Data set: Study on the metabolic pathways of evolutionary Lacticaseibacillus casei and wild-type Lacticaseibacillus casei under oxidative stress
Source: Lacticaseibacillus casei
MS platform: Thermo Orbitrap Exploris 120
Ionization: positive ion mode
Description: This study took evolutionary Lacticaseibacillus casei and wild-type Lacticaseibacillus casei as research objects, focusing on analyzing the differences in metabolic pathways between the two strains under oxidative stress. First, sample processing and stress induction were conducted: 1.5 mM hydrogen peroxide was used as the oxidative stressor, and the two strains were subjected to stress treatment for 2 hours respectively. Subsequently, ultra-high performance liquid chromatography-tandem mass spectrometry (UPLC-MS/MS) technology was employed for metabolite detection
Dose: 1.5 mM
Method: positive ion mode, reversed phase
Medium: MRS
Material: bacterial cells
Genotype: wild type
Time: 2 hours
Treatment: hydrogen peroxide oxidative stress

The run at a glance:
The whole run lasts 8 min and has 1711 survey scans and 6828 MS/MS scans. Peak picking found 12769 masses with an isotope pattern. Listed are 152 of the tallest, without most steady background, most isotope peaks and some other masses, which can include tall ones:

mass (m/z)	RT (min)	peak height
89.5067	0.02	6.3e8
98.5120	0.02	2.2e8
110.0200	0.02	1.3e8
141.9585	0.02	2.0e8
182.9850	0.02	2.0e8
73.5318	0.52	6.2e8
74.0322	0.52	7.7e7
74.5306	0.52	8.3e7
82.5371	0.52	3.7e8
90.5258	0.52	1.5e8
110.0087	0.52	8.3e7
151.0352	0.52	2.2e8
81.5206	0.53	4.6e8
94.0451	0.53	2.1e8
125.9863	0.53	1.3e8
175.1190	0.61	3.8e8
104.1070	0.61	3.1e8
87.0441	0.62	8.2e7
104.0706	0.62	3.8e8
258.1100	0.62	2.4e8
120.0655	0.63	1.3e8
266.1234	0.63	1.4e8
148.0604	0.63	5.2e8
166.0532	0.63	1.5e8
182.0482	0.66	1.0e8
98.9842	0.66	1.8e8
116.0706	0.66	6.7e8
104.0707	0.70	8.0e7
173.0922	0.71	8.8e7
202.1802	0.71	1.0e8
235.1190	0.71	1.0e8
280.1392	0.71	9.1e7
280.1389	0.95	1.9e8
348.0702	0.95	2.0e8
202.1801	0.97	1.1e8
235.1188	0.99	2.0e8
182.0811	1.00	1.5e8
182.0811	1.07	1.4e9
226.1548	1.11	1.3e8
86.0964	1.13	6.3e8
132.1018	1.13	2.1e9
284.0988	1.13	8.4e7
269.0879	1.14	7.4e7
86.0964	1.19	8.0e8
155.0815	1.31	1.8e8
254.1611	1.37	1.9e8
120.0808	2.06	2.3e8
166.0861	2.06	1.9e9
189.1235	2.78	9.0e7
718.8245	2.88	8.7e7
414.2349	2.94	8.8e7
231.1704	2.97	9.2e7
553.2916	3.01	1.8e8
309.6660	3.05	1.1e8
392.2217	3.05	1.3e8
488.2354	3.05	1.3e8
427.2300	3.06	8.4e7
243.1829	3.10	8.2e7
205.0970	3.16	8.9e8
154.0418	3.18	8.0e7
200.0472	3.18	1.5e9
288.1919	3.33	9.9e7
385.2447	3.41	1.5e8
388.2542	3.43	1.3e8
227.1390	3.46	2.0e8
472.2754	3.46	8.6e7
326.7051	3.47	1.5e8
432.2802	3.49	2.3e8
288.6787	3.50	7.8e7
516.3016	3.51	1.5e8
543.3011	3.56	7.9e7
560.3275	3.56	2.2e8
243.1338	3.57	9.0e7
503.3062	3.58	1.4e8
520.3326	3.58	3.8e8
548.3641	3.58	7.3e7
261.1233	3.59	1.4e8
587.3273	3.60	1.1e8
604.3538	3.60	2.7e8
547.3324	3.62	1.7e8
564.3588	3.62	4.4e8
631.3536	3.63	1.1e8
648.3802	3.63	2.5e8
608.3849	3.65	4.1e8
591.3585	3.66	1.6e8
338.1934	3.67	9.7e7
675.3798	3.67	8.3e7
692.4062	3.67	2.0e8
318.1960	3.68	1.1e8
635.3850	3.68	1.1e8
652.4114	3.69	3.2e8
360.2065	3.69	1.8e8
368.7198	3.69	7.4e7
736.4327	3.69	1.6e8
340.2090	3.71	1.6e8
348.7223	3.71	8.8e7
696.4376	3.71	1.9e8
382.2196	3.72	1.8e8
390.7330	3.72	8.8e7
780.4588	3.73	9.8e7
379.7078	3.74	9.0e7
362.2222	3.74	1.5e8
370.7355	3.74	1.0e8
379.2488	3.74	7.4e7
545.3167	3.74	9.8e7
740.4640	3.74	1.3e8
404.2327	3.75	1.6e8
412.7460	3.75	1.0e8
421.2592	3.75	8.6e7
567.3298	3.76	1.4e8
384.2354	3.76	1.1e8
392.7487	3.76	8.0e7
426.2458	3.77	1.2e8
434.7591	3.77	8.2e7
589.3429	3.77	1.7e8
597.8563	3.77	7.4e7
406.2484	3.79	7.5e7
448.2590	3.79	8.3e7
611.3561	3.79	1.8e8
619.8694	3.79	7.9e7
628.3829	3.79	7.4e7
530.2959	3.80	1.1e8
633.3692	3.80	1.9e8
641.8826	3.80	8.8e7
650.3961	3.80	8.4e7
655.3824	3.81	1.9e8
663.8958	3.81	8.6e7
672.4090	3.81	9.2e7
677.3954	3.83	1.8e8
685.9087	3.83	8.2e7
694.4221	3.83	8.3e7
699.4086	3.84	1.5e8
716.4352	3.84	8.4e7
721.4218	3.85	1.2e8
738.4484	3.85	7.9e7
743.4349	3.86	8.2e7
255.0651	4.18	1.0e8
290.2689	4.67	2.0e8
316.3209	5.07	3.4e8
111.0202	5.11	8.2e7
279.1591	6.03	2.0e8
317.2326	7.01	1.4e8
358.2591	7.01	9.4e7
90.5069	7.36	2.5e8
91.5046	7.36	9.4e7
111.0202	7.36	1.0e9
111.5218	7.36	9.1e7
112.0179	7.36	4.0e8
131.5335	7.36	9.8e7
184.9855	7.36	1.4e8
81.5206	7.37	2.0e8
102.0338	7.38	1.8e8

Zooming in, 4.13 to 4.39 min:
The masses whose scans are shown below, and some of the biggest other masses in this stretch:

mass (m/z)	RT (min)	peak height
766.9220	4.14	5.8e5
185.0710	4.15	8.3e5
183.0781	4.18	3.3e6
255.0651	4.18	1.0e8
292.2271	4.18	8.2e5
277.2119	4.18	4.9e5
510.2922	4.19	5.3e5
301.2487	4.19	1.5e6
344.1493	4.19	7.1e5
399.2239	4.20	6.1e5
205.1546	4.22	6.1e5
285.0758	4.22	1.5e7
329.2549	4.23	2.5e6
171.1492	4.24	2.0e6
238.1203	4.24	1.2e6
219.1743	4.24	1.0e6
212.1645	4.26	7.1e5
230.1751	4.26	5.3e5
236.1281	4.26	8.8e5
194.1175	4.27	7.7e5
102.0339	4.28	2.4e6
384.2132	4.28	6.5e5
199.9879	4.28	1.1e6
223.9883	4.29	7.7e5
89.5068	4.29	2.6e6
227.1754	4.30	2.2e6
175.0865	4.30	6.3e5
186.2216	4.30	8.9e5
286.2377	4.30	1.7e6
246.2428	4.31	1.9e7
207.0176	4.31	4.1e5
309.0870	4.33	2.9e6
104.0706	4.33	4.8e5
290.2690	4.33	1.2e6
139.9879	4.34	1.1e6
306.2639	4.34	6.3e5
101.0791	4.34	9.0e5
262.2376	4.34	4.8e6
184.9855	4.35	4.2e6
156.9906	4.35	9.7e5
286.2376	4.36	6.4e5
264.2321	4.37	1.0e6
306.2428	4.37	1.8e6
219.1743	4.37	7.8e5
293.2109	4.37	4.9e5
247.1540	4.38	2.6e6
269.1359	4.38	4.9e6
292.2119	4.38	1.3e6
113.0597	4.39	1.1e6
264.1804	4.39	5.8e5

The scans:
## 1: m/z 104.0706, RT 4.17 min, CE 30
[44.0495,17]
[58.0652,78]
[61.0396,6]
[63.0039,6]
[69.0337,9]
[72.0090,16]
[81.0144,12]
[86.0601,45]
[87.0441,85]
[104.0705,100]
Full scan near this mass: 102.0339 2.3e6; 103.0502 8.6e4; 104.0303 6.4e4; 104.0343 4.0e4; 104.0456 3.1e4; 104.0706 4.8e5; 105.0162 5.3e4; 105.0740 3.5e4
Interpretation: C4H10NO2+; most likely C4H9NO2 as [M+H]+. No structure assigned.
Fragment ions:
44.0495 C2H6N+ (loss of C2H4O2)
58.0652 C3H8N+ (loss of CH2O2)
69.0337 C4H5O+ (loss of H2O + NH3)
86.0601 C4H8NO+ (loss of H2O)
87.0441 C4H7O2+ (loss of NH3)
104.0705 C4H10NO2+ (precursor)
Possible structures for C4H9NO2 [M+H]+ (probability):
gamma-Aminobutyric acid, NCCCC(=O)O: 0.19
none of these: 0.81

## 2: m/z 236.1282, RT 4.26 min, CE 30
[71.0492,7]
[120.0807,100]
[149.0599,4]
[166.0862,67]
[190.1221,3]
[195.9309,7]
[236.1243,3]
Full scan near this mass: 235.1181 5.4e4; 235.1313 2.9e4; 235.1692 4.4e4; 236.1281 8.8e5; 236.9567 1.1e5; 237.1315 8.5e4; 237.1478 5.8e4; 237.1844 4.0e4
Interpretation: [M+H]+ of Phe-C4:0 (C13H17NO3); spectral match. CCCC(=O)NC(Cc1ccccc1)C(=O)O.
Fragment ions:
71.0492 C4H7O+ from *C(=O)CCC
120.0807 C8H10N+ phenylalanine immonium
149.0599 C9H9O2+ from *C(Cc1ccccc1)C(=O)O
166.0862 C9H12NO2+ from *NC(Cc1ccccc1)C(=O)O
190.1221 C12H16NO+ (loss of CH2O2)

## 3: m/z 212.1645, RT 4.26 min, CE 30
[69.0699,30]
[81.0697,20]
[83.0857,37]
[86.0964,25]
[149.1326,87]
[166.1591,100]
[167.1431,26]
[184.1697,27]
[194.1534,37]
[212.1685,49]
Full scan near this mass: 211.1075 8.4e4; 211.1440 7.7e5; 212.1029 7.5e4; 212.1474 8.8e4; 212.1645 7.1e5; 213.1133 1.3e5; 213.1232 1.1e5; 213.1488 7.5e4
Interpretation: The ion is C12H22NO2+.
Fragment ions:
69.0699 C5H9+ (loss of C7H13NO2)
81.0697 C6H9+ (loss of C6H13NO2)
83.0857 C6H11+ (loss of C6H11NO2)
86.0964 C5H12N+ (loss of C7H10O2)
149.1326 C11H17+ (loss of CH5NO2)
166.1591 C11H20N+ (loss of CH2O2)
167.1431 C11H19O+ (loss of CH3NO)
184.1697 C11H22NO+ (loss of CO)
194.1534 C12H20NO+ (loss of H2O)

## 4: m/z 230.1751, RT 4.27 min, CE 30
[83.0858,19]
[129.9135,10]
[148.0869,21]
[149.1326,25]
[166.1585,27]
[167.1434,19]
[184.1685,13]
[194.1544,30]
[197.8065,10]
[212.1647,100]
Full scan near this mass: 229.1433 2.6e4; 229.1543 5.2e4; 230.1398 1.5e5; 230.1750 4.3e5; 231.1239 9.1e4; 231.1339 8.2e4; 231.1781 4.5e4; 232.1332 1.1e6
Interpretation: C12H24NO3+; most likely C12H23NO3 as [M+H]+. No structure assigned. Class: Fatty Acyls.
Fragment ions:
83.0858 C6H11+ (loss of C6H13NO3)
149.1326 C11H17+
166.1585 C11H20N+ (loss of CH2O2 + H2O)
167.1434 C11H19O+ (loss of CH5NO2)
194.1544 C12H20NO+ (loss of 2 H2O)
212.1647 C12H22NO2+ (loss of H2O)
Possible structures for C12H23NO3 [M+H]+ (probability):
12-amino-12-oxododecanoic acid, NC(=O)CCCCCCCCCCC(=O)O (in silico): 0.21
none of these: 0.79

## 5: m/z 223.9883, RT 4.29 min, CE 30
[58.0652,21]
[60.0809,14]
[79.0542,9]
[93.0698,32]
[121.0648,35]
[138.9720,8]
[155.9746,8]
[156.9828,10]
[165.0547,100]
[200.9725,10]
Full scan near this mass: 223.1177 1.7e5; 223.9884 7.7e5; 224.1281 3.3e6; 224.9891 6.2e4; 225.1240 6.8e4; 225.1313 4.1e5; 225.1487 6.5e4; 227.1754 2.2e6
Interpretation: No confident formula. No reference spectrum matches. The spectrum may be mixed.

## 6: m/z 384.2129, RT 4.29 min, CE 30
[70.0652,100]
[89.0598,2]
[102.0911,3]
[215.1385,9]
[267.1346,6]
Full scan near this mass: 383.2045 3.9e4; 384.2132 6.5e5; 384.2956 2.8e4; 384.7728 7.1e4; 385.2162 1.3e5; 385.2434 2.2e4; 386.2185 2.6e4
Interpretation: C18H30N3O6+; most likely C18H29N3O6 as [M+H]+. No structure assigned.
Fragment ions:
70.0652 C4H8N+
215.1385 C10H19N2O3+ (loss of C8H11NO3)
267.1346 C13H19N2O4+ (loss of C5H11NO2)

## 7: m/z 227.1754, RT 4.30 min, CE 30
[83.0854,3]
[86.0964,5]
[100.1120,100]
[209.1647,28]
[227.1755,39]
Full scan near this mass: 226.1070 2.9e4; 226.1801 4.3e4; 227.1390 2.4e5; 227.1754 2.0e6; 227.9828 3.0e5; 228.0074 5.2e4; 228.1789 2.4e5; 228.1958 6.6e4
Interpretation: [M+H]+ of C12H22N2O2; best candidate, uncertain: 1,8-diazacyclotetradecane-2,7-dione, O=C1CCCCC(=O)NCCCCCCN1.
Fragment ions:
86.0964 C5H12N+ (loss of C7H11NO2)
100.1120 C6H14N+ (loss of C6H9NO2)
209.1647 C12H21N2O+ (loss of H2O)
227.1755 C12H23N2O2+ (precursor)
Possible structures for C12H22N2O2 [M+H]+ (probability):
1,8-diazacyclotetradecane-2,7-dione, O=C1CCCCC(=O)NCCCCCCN1: 0.53
none of these: 0.47

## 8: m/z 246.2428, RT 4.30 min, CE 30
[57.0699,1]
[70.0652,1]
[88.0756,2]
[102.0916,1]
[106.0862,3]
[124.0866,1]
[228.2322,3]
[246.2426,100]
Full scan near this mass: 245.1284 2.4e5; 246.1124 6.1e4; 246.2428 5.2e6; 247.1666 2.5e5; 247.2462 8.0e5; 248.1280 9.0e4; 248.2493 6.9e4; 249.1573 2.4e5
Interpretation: The ion is C14H32NO2+.
Fragment ions:
57.0699 C4H9+ (loss of C10H23NO2)
228.2322 C14H30NO+ (loss of H2O)
246.2426 C14H32NO2+ (precursor)

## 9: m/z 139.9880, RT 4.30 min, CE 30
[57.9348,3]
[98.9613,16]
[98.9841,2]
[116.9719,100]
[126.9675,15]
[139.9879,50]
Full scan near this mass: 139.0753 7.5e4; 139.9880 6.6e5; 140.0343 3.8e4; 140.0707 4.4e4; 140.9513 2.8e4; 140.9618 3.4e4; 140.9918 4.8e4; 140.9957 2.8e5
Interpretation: Likely inorganic or metal-containing ion.

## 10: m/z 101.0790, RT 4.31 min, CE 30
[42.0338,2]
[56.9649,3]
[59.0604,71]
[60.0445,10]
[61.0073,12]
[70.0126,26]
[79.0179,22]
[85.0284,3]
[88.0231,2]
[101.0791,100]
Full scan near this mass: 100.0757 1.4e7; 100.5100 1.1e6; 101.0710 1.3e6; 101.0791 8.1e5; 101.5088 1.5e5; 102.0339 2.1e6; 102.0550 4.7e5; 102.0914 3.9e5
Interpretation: No confident formula. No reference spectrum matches. The spectrum may be mixed.

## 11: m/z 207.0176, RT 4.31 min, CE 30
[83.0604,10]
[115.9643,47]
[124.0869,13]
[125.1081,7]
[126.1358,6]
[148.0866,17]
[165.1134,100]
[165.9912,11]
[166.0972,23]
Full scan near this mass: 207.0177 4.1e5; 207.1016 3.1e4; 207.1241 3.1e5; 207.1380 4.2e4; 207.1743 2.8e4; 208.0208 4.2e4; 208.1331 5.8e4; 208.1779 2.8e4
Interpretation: By mass alone: 83.0604 C4H7N2+. No confident formula. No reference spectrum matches. The spectrum may be mixed.

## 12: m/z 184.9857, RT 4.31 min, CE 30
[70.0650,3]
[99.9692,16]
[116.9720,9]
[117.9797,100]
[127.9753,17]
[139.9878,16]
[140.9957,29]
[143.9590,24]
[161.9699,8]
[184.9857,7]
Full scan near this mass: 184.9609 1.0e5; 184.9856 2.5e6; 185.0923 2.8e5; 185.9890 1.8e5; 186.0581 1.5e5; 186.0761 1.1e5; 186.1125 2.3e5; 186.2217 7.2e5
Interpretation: Likely inorganic or metal-containing ion.

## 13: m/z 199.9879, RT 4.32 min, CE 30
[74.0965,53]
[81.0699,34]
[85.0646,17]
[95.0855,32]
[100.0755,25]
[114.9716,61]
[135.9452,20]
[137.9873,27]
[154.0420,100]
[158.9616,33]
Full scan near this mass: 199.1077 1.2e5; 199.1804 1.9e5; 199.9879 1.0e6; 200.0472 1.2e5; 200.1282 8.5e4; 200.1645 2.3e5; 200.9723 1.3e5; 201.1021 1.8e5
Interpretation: No confident formula. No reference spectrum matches.

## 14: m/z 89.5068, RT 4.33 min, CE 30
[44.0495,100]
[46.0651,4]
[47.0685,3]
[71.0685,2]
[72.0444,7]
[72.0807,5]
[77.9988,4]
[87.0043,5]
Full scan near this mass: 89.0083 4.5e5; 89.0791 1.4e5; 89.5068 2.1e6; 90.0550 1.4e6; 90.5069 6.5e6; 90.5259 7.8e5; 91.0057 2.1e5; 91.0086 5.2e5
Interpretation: No confident formula. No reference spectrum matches. The spectrum may be mixed.

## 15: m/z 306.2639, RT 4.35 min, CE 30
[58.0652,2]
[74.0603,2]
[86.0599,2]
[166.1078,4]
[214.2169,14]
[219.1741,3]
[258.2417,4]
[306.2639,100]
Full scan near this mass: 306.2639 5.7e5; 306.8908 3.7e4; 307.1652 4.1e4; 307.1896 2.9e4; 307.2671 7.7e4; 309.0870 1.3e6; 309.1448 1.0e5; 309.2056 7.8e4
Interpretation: The ion is C16H36NO4+.
Fragment ions:
58.0652 C3H8N+
74.0603 C3H8NO+
86.0599 C4H8NO+
166.1078 C6H16NO4+ (loss of C10H20)
214.2169 C13H28NO+ (loss of C3H8O3)
258.2417 C15H32NO2+ (loss of CH4O2)
306.2639 C16H36NO4+ (precursor)

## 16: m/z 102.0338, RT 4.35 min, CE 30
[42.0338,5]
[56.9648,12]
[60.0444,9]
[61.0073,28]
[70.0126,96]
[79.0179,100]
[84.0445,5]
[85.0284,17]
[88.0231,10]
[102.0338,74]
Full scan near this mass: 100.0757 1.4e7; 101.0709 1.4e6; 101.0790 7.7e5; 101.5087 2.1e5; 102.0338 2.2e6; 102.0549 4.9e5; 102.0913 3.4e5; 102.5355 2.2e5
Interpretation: No confident formula. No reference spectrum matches.

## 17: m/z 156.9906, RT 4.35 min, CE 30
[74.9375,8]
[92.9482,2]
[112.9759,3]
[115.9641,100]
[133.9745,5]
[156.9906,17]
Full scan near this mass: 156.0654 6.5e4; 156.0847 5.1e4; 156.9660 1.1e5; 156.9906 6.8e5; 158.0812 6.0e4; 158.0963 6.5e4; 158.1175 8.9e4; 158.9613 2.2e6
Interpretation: Likely inorganic or metal-containing ion.

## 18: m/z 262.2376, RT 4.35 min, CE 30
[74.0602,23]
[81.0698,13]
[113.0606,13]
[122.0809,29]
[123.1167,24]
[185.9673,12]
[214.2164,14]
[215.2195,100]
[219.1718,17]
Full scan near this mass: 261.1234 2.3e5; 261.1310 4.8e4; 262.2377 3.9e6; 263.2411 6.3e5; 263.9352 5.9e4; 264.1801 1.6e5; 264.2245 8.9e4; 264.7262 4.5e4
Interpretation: The ion is C14H32NO3+. A better scan would help confirm this. Some main peaks are unassigned, so the spectrum may be mixed.

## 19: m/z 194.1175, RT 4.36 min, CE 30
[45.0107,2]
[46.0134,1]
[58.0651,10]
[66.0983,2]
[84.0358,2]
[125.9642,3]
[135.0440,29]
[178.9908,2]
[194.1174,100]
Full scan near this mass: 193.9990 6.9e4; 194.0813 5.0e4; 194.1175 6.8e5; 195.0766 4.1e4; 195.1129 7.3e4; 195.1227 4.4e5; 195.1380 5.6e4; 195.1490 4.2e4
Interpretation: Neutral losses: C3H9N to 135.0440. By mass alone: 58.0651 C3H8N+. No confident formula. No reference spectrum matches.

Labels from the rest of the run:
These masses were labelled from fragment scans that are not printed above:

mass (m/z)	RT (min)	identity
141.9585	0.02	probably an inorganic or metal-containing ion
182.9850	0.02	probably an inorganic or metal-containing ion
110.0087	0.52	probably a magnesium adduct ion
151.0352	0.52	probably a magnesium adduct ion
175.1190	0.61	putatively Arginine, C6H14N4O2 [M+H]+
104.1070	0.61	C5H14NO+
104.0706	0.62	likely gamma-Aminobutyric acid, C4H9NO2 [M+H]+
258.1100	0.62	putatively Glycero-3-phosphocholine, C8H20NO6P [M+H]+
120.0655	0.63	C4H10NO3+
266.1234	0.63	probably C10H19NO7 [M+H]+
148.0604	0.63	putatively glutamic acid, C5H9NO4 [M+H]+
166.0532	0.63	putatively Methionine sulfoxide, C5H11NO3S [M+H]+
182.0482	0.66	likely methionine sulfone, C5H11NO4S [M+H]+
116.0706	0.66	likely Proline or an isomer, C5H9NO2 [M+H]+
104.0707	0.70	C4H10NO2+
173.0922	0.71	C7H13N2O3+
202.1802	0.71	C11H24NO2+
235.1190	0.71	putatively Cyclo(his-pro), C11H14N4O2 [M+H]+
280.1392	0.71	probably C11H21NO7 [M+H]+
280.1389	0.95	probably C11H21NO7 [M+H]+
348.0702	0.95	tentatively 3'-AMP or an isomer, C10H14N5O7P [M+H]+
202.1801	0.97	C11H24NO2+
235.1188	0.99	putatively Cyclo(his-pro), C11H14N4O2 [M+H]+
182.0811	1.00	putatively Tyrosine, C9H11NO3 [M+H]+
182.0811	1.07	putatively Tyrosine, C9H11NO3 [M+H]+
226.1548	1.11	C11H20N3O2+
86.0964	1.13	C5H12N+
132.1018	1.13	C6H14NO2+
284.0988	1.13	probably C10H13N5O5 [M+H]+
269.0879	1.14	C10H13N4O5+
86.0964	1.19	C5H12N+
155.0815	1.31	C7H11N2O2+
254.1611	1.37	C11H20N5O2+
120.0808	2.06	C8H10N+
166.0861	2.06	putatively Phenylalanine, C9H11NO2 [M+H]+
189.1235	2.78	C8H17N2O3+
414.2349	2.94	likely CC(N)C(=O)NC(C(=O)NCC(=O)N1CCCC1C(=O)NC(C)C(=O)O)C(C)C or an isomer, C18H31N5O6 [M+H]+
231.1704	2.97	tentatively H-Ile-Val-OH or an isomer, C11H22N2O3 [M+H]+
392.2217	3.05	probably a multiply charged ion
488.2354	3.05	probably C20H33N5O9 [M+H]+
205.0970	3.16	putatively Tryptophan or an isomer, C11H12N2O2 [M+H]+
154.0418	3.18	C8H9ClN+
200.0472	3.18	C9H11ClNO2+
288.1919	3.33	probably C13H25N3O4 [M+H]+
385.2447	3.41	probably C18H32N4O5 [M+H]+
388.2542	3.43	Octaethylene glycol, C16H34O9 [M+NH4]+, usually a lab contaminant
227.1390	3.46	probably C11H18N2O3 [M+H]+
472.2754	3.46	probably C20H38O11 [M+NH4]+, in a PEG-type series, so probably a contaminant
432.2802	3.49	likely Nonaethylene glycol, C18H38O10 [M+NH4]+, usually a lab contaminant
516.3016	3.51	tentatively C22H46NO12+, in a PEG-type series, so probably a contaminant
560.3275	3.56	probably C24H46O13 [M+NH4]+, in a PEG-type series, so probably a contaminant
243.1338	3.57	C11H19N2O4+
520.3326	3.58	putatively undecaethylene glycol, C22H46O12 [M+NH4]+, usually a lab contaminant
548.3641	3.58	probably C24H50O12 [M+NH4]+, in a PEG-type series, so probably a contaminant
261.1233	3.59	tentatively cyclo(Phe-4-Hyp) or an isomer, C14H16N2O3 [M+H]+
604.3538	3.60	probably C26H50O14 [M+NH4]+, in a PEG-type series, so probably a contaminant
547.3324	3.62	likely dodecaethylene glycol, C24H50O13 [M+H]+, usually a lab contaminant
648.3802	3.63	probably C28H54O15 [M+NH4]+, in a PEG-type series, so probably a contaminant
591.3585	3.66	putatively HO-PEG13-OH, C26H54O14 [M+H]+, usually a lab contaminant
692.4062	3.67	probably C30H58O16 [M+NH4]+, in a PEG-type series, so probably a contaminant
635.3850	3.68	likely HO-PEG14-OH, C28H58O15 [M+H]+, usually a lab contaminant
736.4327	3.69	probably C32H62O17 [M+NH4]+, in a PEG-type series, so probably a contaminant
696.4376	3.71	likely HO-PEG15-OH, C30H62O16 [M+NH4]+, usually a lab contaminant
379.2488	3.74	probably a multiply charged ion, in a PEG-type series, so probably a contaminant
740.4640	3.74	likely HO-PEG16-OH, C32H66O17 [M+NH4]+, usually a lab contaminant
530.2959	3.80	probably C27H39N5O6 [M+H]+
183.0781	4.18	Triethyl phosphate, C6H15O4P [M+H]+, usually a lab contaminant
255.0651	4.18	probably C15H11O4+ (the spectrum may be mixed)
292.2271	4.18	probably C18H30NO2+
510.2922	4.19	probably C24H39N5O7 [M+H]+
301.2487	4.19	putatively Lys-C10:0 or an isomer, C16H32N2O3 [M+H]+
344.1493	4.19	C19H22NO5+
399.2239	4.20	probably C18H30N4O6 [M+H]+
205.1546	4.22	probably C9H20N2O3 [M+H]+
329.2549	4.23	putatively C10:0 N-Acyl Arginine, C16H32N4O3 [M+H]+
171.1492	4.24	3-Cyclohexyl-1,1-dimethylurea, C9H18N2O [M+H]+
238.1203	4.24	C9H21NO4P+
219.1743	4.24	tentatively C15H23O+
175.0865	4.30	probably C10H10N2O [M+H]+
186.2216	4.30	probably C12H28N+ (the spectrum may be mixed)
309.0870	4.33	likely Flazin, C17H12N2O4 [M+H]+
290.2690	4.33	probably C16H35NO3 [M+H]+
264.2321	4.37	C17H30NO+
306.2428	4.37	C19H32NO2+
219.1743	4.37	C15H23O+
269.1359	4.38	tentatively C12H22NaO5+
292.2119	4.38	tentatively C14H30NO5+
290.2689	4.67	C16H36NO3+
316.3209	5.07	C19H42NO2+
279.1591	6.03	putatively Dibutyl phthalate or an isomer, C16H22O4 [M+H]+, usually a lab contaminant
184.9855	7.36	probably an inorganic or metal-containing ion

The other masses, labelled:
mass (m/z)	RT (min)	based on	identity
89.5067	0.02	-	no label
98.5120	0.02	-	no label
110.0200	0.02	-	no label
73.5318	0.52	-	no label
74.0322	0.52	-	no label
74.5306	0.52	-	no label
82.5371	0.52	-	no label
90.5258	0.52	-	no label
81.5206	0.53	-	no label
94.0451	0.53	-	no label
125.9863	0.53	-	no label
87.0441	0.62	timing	probably [M+H-NH3]+ of the molecule that gives 104.0706 (likely gamma-Aminobutyric acid)
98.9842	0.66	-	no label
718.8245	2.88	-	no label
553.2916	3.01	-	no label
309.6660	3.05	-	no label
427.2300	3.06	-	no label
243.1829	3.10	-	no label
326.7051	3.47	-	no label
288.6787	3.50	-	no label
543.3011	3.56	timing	probably [M+H]+ of the molecule that gives 560.3275 (C24H46O13), in a PEG-type series, so probably a contaminant
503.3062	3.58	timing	probably [M+H]+ of the molecule that gives 520.3326 (putatively undecaethylene glycol), usually a lab contaminant
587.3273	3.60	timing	probably [M+H]+ of the molecule that gives 604.3538 (C26H50O14), in a PEG-type series, so probably a contaminant
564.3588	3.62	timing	probably [M+NH4]+ of the molecule that gives 547.3324 (likely dodecaethylene glycol), usually a lab contaminant
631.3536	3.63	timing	probably [M+H]+ of the molecule that gives 648.3802 (C28H54O15), in a PEG-type series, so probably a contaminant
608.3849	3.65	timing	probably [M+NH4]+ of the molecule that gives 591.3585 (putatively HO-PEG13-OH), usually a lab contaminant
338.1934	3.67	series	likely an ethoxylated polymer, in a series with steps of C2H4O
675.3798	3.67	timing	probably [M+H]+ of the molecule that gives 692.4062 (C30H58O16), in a PEG-type series, so probably a contaminant
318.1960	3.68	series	likely an ethoxylated polymer, in a series with steps of C2H4O
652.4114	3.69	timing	probably [M+NH4]+ of the molecule that gives 635.3850 (likely HO-PEG14-OH), usually a lab contaminant
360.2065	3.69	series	likely an ethoxylated polymer, in a series with steps of C2H4O
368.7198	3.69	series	likely an ethoxylated polymer, in a series with steps of C2H4O
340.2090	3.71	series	likely an ethoxylated polymer, in a series with steps of C2H4O
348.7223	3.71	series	likely an ethoxylated polymer, in a series with steps of C2H4O
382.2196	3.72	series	likely an ethoxylated polymer, in a series with steps of C2H4O
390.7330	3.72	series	likely an ethoxylated polymer, in a series with steps of C2H4O
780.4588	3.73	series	likely an ethoxylated polymer, in a series with steps of C2H4O
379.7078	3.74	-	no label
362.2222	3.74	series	likely an ethoxylated polymer, in a series with steps of C2H4O
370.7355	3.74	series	likely an ethoxylated polymer, in a series with steps of C2H4O
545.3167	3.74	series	likely an ethoxylated polymer, in a series with steps of C2H4O
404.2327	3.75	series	likely an ethoxylated polymer, in a series with steps of C2H4O
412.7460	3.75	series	likely an ethoxylated polymer, in a series with steps of C2H4O
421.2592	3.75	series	likely an ethoxylated polymer, in a series with steps of C2H4O
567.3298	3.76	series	likely an ethoxylated polymer, in a series with steps of C2H4O
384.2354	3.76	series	likely an ethoxylated polymer, in a series with steps of C2H4O
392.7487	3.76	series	likely an ethoxylated polymer, in a series with steps of C2H4O
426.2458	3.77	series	likely an ethoxylated polymer, in a series with steps of C2H4O
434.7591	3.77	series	likely an ethoxylated polymer, in a series with steps of C2H4O
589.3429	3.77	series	likely an ethoxylated polymer, in a series with steps of C2H4O
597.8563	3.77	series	likely an ethoxylated polymer, in a series with steps of C2H4O
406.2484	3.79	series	likely an ethoxylated polymer, in a series with steps of C2H4O
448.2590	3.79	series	likely an ethoxylated polymer, in a series with steps of C2H4O
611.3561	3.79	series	likely an ethoxylated polymer, in a series with steps of C2H4O
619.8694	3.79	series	likely an ethoxylated polymer, in a series with steps of C2H4O
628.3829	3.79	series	likely an ethoxylated polymer, in a series with steps of C2H4O
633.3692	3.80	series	likely an ethoxylated polymer, in a series with steps of C2H4O
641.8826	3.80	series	likely an ethoxylated polymer, in a series with steps of C2H4O
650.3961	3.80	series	likely an ethoxylated polymer, in a series with steps of C2H4O
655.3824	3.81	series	likely an ethoxylated polymer, in a series with steps of C2H4O
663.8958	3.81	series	likely an ethoxylated polymer, in a series with steps of C2H4O
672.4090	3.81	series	likely an ethoxylated polymer, in a series with steps of C2H4O
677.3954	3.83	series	likely an ethoxylated polymer, in a series with steps of C2H4O
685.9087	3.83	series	likely an ethoxylated polymer, in a series with steps of C2H4O
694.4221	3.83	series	likely an ethoxylated polymer, in a series with steps of C2H4O
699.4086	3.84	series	likely an ethoxylated polymer, in a series with steps of C2H4O
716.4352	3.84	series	likely an ethoxylated polymer, in a series with steps of C2H4O
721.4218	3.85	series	likely an ethoxylated polymer, in a series with steps of C2H4O
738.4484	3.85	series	likely an ethoxylated polymer, in a series with steps of C2H4O
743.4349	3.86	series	likely an ethoxylated polymer, in a series with steps of C2H4O
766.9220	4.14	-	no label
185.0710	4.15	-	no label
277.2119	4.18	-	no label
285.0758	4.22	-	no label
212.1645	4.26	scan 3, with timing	probably [M+H-H2O]+ of the molecule that gives 230.1751 (C12H23NO3)
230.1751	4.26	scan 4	probably C12H23NO3 [M+H]+
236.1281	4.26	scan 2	putatively Phe-C4:0, C13H17NO3 [M+H]+
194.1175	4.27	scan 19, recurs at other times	no label (perhaps background, or a peak's tail)
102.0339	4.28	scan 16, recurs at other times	no label (perhaps background, or a peak's tail)
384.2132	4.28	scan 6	probably C18H29N3O6 [M+H]+
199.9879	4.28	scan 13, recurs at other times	no label (perhaps background, or a peak's tail)
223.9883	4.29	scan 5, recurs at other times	no label (perhaps background, or a peak's tail)
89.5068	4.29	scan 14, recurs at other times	no label (perhaps background, or a peak's tail)
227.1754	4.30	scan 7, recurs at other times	tentatively 1,8-diazacyclotetradecane-2,7-dione, C12H22N2O2 [M+H]+, usually a lab contaminant (perhaps background, or a peak's tail)
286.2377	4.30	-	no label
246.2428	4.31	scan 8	C14H32NO2+
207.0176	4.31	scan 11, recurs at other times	no label (perhaps background, or a peak's tail)
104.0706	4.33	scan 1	probably C4H9NO2 [M+H]+
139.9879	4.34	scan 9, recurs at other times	probably an inorganic or metal-containing ion (perhaps background, or a peak's tail)
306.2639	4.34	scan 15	C16H36NO4+
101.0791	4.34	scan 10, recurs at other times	no label (perhaps background, or a peak's tail)
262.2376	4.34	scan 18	probably C14H32NO3+ (the spectrum may be mixed)
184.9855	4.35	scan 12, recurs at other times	probably an inorganic or metal-containing ion (perhaps background, or a peak's tail)
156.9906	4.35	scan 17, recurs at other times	probably an inorganic or metal-containing ion (perhaps background, or a peak's tail)
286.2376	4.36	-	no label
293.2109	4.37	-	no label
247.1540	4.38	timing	probably [M+H]+ of the molecule that gives 269.1359 (tentatively C12H22O5)
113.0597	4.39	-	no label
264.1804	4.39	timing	probably [M+NH4]+ of the molecule that gives 269.1359 (tentatively C12H22O5)
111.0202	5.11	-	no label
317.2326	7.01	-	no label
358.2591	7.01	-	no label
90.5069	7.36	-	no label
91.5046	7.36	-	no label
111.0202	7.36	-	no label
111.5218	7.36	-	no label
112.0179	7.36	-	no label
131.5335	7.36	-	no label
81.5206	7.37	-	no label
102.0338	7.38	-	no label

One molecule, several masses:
- At 0.62 min, 2 masses probably come from one molecule, likely gamma-Aminobutyric acid (C4H9NO2): 104.0706 [M+H]+ and 87.0441 [M+H-NH3]+.
- At 3.56 min, 2 masses probably come from one molecule, C24H46O13, in a PEG-type series, so probably a contaminant: 560.3275 [M+NH4]+ and 543.3011 [M+H]+.
- At 3.58 min, 2 masses probably come from one molecule, putatively undecaethylene glycol (C22H46O12), usually a lab contaminant: 520.3326 [M+NH4]+ and 503.3062 [M+H]+.
- At 3.60 min, 2 masses probably come from one molecule, C26H50O14, in a PEG-type series, so probably a contaminant: 604.3538 [M+NH4]+ and 587.3273 [M+H]+.
- At 3.62 min, 2 masses probably come from one molecule, likely dodecaethylene glycol (C24H50O13), usually a lab contaminant: 547.3324 [M+H]+ and 564.3588 [M+NH4]+.
- At 3.63 min, 2 masses probably come from one molecule, C28H54O15, in a PEG-type series, so probably a contaminant: 648.3802 [M+NH4]+ and 631.3536 [M+H]+.
- At 3.66 min, 2 masses probably come from one molecule, putatively HO-PEG13-OH (C26H54O14), usually a lab contaminant: 591.3585 [M+H]+ and 608.3849 [M+NH4]+.
- At 3.67 min, 2 masses probably come from one molecule, C30H58O16, in a PEG-type series, so probably a contaminant: 692.4062 [M+NH4]+ and 675.3798 [M+H]+.
- At 3.68 min, 2 masses probably come from one molecule, likely HO-PEG14-OH (C28H58O15), usually a lab contaminant: 635.3850 [M+H]+ and 652.4114 [M+NH4]+.
- At 4.26 min, 2 masses probably come from one molecule, C12H23NO3: 230.1751 [M+H]+ and 212.1645 [M+H-H2O]+.
- At 4.38 min, 3 masses probably come from one molecule, C12H22O5: 269.1359 [M+Na]+, 247.1540 [M+H]+ and 264.1804 [M+NH4]+.